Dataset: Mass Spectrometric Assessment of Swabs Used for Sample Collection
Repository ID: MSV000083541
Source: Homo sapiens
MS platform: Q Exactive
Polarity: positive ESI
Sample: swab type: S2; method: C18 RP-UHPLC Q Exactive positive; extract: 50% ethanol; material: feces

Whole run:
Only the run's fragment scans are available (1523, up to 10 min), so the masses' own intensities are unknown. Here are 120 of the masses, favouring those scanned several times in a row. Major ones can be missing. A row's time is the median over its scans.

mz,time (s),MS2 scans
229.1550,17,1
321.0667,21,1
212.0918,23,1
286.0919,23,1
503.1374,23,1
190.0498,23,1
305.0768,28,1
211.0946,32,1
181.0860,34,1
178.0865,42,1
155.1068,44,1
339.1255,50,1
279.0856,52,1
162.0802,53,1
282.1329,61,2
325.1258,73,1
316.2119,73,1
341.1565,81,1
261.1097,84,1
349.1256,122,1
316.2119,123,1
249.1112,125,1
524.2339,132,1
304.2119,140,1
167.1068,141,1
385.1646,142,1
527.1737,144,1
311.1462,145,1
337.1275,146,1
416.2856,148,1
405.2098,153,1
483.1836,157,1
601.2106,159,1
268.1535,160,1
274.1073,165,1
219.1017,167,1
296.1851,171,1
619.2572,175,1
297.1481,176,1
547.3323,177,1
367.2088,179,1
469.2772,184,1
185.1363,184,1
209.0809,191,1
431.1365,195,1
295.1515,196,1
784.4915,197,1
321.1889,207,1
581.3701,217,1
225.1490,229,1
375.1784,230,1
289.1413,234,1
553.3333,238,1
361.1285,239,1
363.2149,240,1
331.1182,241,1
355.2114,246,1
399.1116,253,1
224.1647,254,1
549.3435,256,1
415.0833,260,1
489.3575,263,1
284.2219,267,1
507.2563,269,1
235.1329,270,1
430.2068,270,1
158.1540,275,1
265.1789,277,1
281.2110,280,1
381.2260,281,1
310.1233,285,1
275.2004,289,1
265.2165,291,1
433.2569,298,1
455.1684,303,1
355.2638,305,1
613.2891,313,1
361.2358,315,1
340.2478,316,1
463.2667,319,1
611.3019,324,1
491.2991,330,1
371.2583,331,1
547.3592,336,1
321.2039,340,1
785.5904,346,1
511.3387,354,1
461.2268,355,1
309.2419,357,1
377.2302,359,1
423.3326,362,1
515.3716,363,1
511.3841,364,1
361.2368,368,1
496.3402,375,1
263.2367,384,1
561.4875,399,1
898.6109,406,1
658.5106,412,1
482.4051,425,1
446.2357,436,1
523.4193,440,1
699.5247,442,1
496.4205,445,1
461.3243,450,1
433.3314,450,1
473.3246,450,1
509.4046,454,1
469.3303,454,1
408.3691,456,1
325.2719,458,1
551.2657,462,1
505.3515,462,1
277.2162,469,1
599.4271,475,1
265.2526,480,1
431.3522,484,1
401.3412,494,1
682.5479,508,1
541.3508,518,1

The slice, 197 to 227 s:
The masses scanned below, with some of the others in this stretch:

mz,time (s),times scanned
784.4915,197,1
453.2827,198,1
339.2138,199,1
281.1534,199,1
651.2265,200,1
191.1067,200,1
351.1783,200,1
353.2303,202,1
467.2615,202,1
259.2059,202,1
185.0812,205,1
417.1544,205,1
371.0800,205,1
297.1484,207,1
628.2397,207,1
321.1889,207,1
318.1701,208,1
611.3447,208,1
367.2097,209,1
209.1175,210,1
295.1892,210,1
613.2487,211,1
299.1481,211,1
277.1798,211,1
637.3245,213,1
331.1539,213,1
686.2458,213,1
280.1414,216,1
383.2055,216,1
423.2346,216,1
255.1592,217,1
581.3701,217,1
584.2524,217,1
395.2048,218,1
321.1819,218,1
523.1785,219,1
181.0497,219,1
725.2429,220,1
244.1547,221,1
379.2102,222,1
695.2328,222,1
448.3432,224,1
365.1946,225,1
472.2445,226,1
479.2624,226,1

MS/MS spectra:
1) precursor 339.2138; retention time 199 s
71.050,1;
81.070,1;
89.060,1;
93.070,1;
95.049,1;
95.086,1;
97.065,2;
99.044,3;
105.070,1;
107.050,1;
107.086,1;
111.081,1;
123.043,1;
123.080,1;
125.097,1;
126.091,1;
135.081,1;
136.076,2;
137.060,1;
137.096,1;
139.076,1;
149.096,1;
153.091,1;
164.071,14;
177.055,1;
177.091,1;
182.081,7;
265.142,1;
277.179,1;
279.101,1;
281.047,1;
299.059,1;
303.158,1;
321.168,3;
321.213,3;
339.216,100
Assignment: Fragments with one fitting formula: 137.096 C9H13O+, 136.076 C8H10NO+, 135.081 C9H11O+, 126.091 C7H12NO+, 125.097 C8H13O+, 123.080 C8H11O+, 111.081 C7H11O+, 107.086 C8H11+, 107.050 C7H7O+, 105.070 C8H9+, 99.044 C5H7O2+, 97.065 C6H9O+, 95.086 C7H11+, 95.049 C6H7O+, 93.070 C7H9+, 89.060 C4H9O2+, 81.070 C6H9+, 71.050 C4H7O+. Possible markers: 136.076 (tyrosine immonium). No confident formula. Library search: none.

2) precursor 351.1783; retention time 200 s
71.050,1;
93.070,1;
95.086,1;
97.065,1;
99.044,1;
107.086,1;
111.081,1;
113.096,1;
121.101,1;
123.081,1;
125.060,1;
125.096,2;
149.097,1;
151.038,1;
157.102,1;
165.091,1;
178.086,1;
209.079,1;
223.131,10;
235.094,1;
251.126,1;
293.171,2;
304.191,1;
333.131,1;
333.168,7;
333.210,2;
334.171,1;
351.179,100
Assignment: C17H28NaO6+; most likely C17H28O6 as [M+Na]+. No structure assigned. Confidence 0.91.
Peak formulas, by exact mass:
71.050 C4H7O+
93.070 C7H9+
95.086 C7H11+
97.065 C6H9O+
99.044 C5H7O2+
107.086 C8H11+
111.081 C7H11O+
113.096 C7H13O+
121.101 C9H13+
123.081 C8H11O+
125.060 C7H9O2+
125.096 C8H13O+
149.097 C10H13O+
151.038 C6H8NaO3+
157.102 C12H13+
165.091 C10H13O2+
209.079 C9H14NaO4+
223.131 C11H20NaO3+
235.094 C11H16NaO4+
251.126 C12H20NaO4+
333.168 C17H26NaO5+ (loss of H2O)
351.179 C17H28NaO6+ (precursor)

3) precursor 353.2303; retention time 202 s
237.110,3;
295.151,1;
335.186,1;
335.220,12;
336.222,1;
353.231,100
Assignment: C18H34NaO5+; most likely C18H34O5 as [M+Na]+. No structure assigned. Confidence 0.99.
Peak formulas, by exact mass:
237.110 C11H18NaO4+
335.220 C18H32NaO4+ (loss of H2O)
353.231 C18H34NaO5+ (precursor)

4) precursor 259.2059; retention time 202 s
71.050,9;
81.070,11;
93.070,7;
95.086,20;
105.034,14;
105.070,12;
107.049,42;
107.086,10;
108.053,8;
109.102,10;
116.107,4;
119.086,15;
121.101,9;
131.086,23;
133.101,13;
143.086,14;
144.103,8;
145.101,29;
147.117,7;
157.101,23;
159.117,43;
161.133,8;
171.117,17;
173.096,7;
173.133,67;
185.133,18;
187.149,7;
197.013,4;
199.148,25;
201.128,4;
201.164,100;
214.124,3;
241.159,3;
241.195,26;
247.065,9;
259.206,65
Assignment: Ion formula C18H27O+; adduct and structure open. Confidence 1.00.
Peak formulas, by exact mass:
71.050 C4H7O+
81.070 C6H9+
93.070 C7H9+
95.086 C7H11+
105.034 C7H5O+
105.070 C8H9+
107.049 C7H7O+
107.086 C8H11+
109.102 C8H13+
119.086 C9H11+
121.101 C9H13+
131.086 C10H11+
133.101 C10H13+
143.086 C11H11+
145.101 C11H13+
147.117 C11H15+
157.101 C12H13+
159.117 C12H15+
161.133 C12H17+ (loss of C6H10O)
171.117 C13H15+ (loss of C5H12O)
173.096 C12H13O+ (loss of C6H14)
173.133 C13H17+ (loss of C5H10O)
185.133 C14H17+ (loss of C4H10O)
187.149 C14H19+ (loss of C4H8O)
199.148 C15H19+ (loss of C3H8O)
201.128 C14H17O+ (loss of C4H10)
201.164 C15H21+ (loss of C3H6O)
241.195 C18H25+ (loss of H2O)
259.206 C18H27O+ (precursor)

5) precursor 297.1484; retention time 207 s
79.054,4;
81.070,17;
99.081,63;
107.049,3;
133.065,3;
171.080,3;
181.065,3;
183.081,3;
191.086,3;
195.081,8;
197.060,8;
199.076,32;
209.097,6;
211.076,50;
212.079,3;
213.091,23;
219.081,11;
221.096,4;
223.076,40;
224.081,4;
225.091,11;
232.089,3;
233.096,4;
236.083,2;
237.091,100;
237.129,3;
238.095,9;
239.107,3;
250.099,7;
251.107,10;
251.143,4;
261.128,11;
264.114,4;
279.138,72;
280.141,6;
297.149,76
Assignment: Ion formula C19H21O3+; adduct and structure open. Confidence 1.00.
Peak formulas, by exact mass:
81.070 C6H9+
99.081 C6H11O+
195.081 C14H11O+
197.060 C13H9O2+
199.076 C13H11O2+ (loss of C6H10O)
209.097 C15H13O+ (loss of C4H8O2)
211.076 C14H11O2+ (loss of C5H10O)
213.091 C14H13O2+ (loss of C5H8O)
219.081 C16H11O+
223.076 C15H11O2+ (loss of C4H10O)
225.091 C15H13O2+ (loss of C4H8O)
237.091 C16H13O2+ (loss of C3H8O)
251.107 C17H15O2+ (loss of C2H6O)
261.128 C19H17O+ (loss of 2 H2O)
279.138 C19H19O2+ (loss of H2O)
297.149 C19H21O3+ (precursor)

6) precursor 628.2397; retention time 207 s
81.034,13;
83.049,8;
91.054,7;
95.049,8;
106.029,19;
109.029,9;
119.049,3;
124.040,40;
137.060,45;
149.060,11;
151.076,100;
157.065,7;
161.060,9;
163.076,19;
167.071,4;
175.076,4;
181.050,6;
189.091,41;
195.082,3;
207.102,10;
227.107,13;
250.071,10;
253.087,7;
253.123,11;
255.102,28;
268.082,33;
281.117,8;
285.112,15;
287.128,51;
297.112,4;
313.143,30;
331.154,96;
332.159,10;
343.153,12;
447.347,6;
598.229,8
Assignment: Fragments with one fitting formula: 137.060 C8H9O2+, 124.040 C6H6NO2+, 109.029 C6H5O2+, 95.049 C6H7O+, 91.054 C7H7+, 83.049 C5H7O+, 81.034 C5H5O+. Ranked ion formulas (unconfirmed): C32H38NO12+, score 0.35. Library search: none.

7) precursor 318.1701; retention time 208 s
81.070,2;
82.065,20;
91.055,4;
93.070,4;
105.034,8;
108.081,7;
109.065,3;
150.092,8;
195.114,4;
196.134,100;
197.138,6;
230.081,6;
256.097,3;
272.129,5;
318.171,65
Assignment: Tentative: cocaethylene (C18H23NO4, [M+H]+), CCOC(=O)C1C(OC(=O)c2ccccc2)CC2CCC1N2C, or a close isomer.
Peak formulas, by exact mass:
82.065 C5H8N+
91.055 C7H7+
105.034 C7H5O+
108.081 C7H10N+
150.092 C9H12NO+
196.134 C11H18NO2+
318.171 C18H24NO4+ (precursor)

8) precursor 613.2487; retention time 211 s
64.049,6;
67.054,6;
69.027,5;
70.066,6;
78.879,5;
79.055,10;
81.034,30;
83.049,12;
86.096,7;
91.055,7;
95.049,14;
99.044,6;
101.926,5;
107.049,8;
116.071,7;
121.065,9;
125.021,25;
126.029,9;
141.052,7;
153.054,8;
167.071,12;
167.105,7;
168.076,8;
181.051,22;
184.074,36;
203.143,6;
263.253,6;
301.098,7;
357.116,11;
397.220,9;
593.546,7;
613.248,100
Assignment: Fragments with one fitting formula: 167.071 C9H11O3+, 121.065 C8H9O+, 116.071 C5H10NO2+, 99.044 C5H7O2+, 95.049 C6H7O+, 91.055 C7H7+, 86.096 C5H12N+, 83.049 C5H7O+, 81.034 C5H5O+, 79.055 C6H7+, 70.066 C4H8N+, 67.054 C5H7+. Possible markers: 91.055 (benzyl or tropylium), 70.066 (proline immonium). No confident formula. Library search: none.

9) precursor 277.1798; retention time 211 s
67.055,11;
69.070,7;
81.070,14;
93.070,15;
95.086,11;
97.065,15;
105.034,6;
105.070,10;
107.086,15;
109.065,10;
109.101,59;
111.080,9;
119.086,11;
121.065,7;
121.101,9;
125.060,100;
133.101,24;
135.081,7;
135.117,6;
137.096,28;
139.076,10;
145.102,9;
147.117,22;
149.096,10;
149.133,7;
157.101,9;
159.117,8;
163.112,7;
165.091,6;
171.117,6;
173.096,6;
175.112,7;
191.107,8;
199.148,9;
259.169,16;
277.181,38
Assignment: Ion formula C17H25O3+; adduct and structure open. Confidence 1.00.
Peak formulas, by exact mass:
67.055 C5H7+
69.070 C5H9+
81.070 C6H9+
93.070 C7H9+
95.086 C7H11+
97.065 C6H9O+
105.034 C7H5O+
105.070 C8H9+
107.086 C8H11+
109.065 C7H9O+
109.101 C8H13+
111.080 C7H11O+
119.086 C9H11+
121.065 C8H9O+
121.101 C9H13+
125.060 C7H9O2+
133.101 C10H13+
135.081 C9H11O+
135.117 C10H15+
137.096 C9H13O+
139.076 C8H11O2+
145.102 C11H13+
147.117 C11H15+
149.096 C10H13O+
149.133 C11H17+
157.101 C12H13+
159.117 C12H15+
163.112 C11H15O+
165.091 C10H13O2+
171.117 C13H15+
173.096 C12H13O+
175.112 C12H15O+
191.107 C12H15O2+ (loss of C5H10O)
199.148 C15H19+ (loss of C2H6O3)
259.169 C17H23O2+ (loss of H2O)
277.181 C17H25O3+ (precursor)

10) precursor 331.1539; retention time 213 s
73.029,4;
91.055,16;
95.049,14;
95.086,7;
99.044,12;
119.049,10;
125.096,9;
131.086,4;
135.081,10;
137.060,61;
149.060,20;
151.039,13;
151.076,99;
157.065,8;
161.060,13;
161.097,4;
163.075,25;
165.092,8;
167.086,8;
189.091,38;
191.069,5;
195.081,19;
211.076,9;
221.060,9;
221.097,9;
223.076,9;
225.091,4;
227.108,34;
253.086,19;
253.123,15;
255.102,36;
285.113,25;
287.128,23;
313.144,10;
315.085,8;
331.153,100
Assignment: Ion formula C19H23O5+; adduct and structure open. Confidence 1.00.
Peak formulas, by exact mass:
73.029 C3H5O2+
91.055 C7H7+
95.049 C6H7O+
95.086 C7H11+
99.044 C5H7O2+
119.049 C8H7O+
125.096 C8H13O+
131.086 C10H11+
135.081 C9H11O+
137.060 C8H9O2+
149.060 C9H9O2+
151.039 C8H7O3+
151.076 C9H11O2+
157.065 C11H9O+
161.060 C10H9O2+
161.097 C11H13O+
163.075 C10H11O2+
165.092 C10H13O2+
167.086 C13H11+
189.091 C12H13O2+
195.081 C14H11O+
211.076 C14H11O2+
221.097 C16H13O+
225.091 C15H13O2+
227.108 C15H15O2+
253.086 C16H13O3+
253.123 C17H17O2+ (loss of C2H6O3)
255.102 C16H15O3+ (loss of C3H8O2)
285.113 C17H17O4+ (loss of C2H6O)
287.128 C17H19O4+ (loss of C2H4O)
313.144 C19H21O4+ (loss of H2O)
331.153 C19H23O5+ (precursor)

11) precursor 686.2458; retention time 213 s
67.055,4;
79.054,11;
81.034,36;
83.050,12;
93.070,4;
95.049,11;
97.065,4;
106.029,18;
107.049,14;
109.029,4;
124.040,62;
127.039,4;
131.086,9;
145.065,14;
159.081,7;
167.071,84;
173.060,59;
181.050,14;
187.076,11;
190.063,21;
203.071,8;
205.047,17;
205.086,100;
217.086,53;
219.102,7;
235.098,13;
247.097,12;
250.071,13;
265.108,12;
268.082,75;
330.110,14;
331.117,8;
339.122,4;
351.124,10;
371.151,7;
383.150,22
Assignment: Fragments with one fitting formula: 131.086 C10H11+, 124.040 C6H6NO2+, 107.049 C7H7O+, 95.049 C6H7O+, 83.050 C5H7O+, 81.034 C5H5O+, 79.054 C6H7+. Ranked ion formulas (unconfirmed): C34H40NO14+, score 0.20. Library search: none.

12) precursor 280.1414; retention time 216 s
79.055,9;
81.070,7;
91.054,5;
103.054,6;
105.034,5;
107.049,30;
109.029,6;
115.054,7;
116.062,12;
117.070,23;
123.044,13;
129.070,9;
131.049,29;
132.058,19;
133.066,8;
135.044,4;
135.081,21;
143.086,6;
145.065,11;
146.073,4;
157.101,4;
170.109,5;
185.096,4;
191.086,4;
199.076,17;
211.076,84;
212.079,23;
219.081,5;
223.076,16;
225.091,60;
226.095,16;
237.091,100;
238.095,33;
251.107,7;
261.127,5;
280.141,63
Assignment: Fragments with one fitting formula: 143.086 C11H11+, 135.081 C9H11O+, 129.070 C10H9+, 117.070 C9H9+, 115.054 C9H7+, 107.049 C7H7O+, 103.054 C8H7+, 91.054 C7H7+, 81.070 C6H9+, 79.055 C6H7+. No confident formula. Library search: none.

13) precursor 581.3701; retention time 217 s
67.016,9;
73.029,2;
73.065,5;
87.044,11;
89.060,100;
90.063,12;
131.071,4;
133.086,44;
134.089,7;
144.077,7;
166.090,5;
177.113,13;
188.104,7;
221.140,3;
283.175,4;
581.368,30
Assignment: Tentative composition C32H53O9+. This scan alone may not settle the call. Confidence 0.58.
Peak formulas, by exact mass:
73.065 C4H9O+
87.044 C4H7O2+
131.071 C6H11O3+
283.175 C12H27O7+
581.368 C32H53O9+ (precursor)

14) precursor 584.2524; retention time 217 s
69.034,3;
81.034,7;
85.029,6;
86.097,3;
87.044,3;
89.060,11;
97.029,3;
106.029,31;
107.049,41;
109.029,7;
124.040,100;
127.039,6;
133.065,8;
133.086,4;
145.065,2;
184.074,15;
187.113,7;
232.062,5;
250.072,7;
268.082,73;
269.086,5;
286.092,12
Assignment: Ion formula C31H38NO10+; adduct and structure open. Confidence 0.98.
Peak formulas, by exact mass:
81.034 C5H5O+
85.029 C4H5O2+
89.060 C4H9O2+
106.029 C6H4NO+
107.049 C7H7O+
109.029 C6H5O2+
124.040 C6H6NO2+
127.039 C6H7O3+
133.065 C9H9O+
133.086 C6H13O3+
187.113 C13H15O+
232.062 C12H10NO4+
250.072 C12H12NO5+
268.082 C12H14NO6+
286.092 C12H16NO7+

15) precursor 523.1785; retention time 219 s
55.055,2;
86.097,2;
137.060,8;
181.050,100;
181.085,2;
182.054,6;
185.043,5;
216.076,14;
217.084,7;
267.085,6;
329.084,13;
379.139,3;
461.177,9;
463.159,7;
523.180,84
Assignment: C23H32NaO12+; most likely C23H32O12 as [M+Na]+. No structure assigned. Confidence 0.98.
Peak formulas, by exact mass:
137.060 C8H9O2+
181.050 C9H9O4+
185.043 C6H10NaO5+
216.076 C11H13NaO3+•
217.084 C11H14NaO3+
267.085 C11H16NaO6+
329.084 C12H18NaO9+
461.177 C22H30NaO9+ (loss of CH2O3)
463.159 C21H28NaO10+ (loss of C2H4O2)
523.180 C23H32NaO12+ (precursor)
Ranked candidates for C23H32O12 [M+Na]+:
CC=Cc1cc(OC)c(OC2OC(COC(=O)CC(C)(O)CC(=O)O)C(O)C(O)C2O)c(OC)c1 (in silico) 0.15
other 0.85

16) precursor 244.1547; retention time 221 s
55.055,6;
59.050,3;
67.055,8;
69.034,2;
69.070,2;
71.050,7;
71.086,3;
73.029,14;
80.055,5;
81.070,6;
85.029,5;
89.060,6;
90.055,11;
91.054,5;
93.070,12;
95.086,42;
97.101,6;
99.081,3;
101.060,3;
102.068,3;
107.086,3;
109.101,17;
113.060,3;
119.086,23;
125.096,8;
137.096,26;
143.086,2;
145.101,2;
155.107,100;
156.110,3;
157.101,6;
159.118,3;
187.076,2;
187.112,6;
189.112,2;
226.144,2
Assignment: Ion formula C12H22NO4+; adduct and structure open. Confidence 1.00.
Peak formulas, by exact mass:
55.055 C4H7+
67.055 C5H7+
71.050 C4H7O+
73.029 C3H5O2+
81.070 C6H9+
85.029 C4H5O2+
89.060 C4H9O2+
90.055 C3H8NO2+
91.054 C7H7+
93.070 C7H9+
95.086 C7H11+
97.101 C7H13+
109.101 C8H13+
119.086 C9H11+
125.096 C8H13O+
137.096 C9H13O+
155.107 C9H15O2+ (loss of C3H7NO2)

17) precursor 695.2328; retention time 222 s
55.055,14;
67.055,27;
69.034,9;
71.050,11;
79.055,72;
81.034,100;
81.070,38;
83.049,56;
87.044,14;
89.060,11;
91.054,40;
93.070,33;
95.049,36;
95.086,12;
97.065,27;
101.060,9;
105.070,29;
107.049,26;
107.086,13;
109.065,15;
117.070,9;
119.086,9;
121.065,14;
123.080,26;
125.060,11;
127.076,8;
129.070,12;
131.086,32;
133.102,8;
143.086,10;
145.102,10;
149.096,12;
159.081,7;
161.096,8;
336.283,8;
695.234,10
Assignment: Ranked ion formulas (unconfirmed): C36H39O14+, score 0.66. If right, neutral C36H38O14, [M+H]+. Under C36H39O14+: fragments: 161.096 C11H13O+, 159.081 C11H11O+, 149.096 C10H13O+, 145.102 C11H13+, 143.086 C11H11+, 133.102 C10H13+, 131.086 C10H11+, 129.070 C10H9+, 127.076 C7H11O2+, 125.060 C7H9O2+, 123.080 C8H11O+, 121.065 C8H9O+, 119.086 C9H11+, 117.070 C9H9+, 109.065 C7H9O+, 107.086 C8H11+, 107.049 C7H7O+, 105.070 C8H9+, 101.060 C5H9O2+, 97.065 C6H9O+, 95.086 C7H11+, 95.049 C6H7O+, 93.070 C7H9+, 91.054 C7H7+, 89.060 C4H9O2+, 87.044 C4H7O2+, 83.049 C5H7O+, 81.070 C6H9+, 81.034 C5H5O+, 79.055 C6H7+, 71.050 C4H7O+, 69.034 C4H5O+, 67.055 C5H7+, 55.055 C4H7+. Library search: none.

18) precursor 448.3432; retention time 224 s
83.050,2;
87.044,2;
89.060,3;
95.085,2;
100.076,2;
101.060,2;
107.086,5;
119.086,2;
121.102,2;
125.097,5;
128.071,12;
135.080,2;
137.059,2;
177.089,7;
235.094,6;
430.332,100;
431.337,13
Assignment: Ion formula C27H46NO4+; adduct and structure open. Confidence 1.00.
Peak formulas, by exact mass:
107.086 C8H11+
125.097 C8H13O+
128.071 C6H10NO2+
430.332 C27H44NO3+ (loss of H2O)

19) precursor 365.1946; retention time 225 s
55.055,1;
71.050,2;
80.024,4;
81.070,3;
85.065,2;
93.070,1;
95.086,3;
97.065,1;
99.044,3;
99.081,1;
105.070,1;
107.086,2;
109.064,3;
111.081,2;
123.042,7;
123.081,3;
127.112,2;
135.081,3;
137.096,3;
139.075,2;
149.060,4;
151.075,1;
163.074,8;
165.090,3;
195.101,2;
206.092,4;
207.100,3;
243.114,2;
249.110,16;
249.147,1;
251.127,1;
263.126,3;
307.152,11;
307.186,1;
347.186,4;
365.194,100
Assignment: Tentative composition C18H30NaO6+. This spectrum alone may not be enough to confirm it. Confidence 0.72.
Peak formulas, by exact mass:
55.055 C4H7+
71.050 C4H7O+
81.070 C6H9+
85.065 C5H9O+
93.070 C7H9+
95.086 C7H11+
97.065 C6H9O+
99.044 C5H7O2+
99.081 C6H11O+
105.070 C8H9+
107.086 C8H11+
109.064 C7H9O+
111.081 C7H11O+
123.042 C5H8NaO2+
123.081 C8H11O+
127.112 C8H15O+
135.081 C9H11O+
137.096 C9H13O+
139.075 C8H11O2+
149.060 C9H9O2+
151.075 C9H11O2+
163.074 C8H12NaO2+
195.101 C11H15O3+
207.100 C10H16NaO3+
249.110 C12H18NaO4+
249.147 C13H22NaO3+
251.127 C12H20NaO4+
263.126 C13H20NaO4+
307.152 C15H24NaO5+ (loss of C3H6O)
365.194 C18H30NaO6+ (precursor)

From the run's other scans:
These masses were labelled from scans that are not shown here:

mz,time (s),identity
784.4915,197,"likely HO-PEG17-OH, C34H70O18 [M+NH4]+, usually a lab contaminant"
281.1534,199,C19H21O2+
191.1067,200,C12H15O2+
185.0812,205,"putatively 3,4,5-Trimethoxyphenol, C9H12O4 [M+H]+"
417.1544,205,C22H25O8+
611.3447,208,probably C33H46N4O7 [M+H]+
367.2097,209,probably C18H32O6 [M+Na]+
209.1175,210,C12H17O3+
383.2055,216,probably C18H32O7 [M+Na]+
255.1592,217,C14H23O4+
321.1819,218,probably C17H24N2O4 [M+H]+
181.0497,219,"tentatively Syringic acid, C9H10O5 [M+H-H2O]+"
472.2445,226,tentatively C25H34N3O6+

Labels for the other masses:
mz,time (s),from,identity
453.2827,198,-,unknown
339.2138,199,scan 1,unknown
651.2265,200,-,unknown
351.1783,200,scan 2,probably C17H28O6 [M+Na]+
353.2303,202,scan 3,probably C18H34O5 [M+Na]+
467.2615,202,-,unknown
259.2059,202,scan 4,C18H27O+
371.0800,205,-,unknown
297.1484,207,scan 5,C19H21O3+
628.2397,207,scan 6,unknown
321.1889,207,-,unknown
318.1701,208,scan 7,"tentatively cocaethylene or an isomer, C18H23NO4 [M+H]+"
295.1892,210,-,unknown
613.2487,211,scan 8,unknown
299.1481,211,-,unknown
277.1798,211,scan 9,C17H25O3+
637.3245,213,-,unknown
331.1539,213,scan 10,C19H23O5+
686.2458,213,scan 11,unknown
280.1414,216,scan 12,unknown
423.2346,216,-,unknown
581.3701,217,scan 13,tentatively C32H53O9+
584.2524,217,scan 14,C31H38NO10+
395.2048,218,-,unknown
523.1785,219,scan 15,probably C23H32O12 [M+Na]+
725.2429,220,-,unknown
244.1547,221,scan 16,C12H22NO4+
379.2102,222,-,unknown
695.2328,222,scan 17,unknown
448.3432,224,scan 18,C27H46NO4+
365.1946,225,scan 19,tentatively C18H30NaO6+
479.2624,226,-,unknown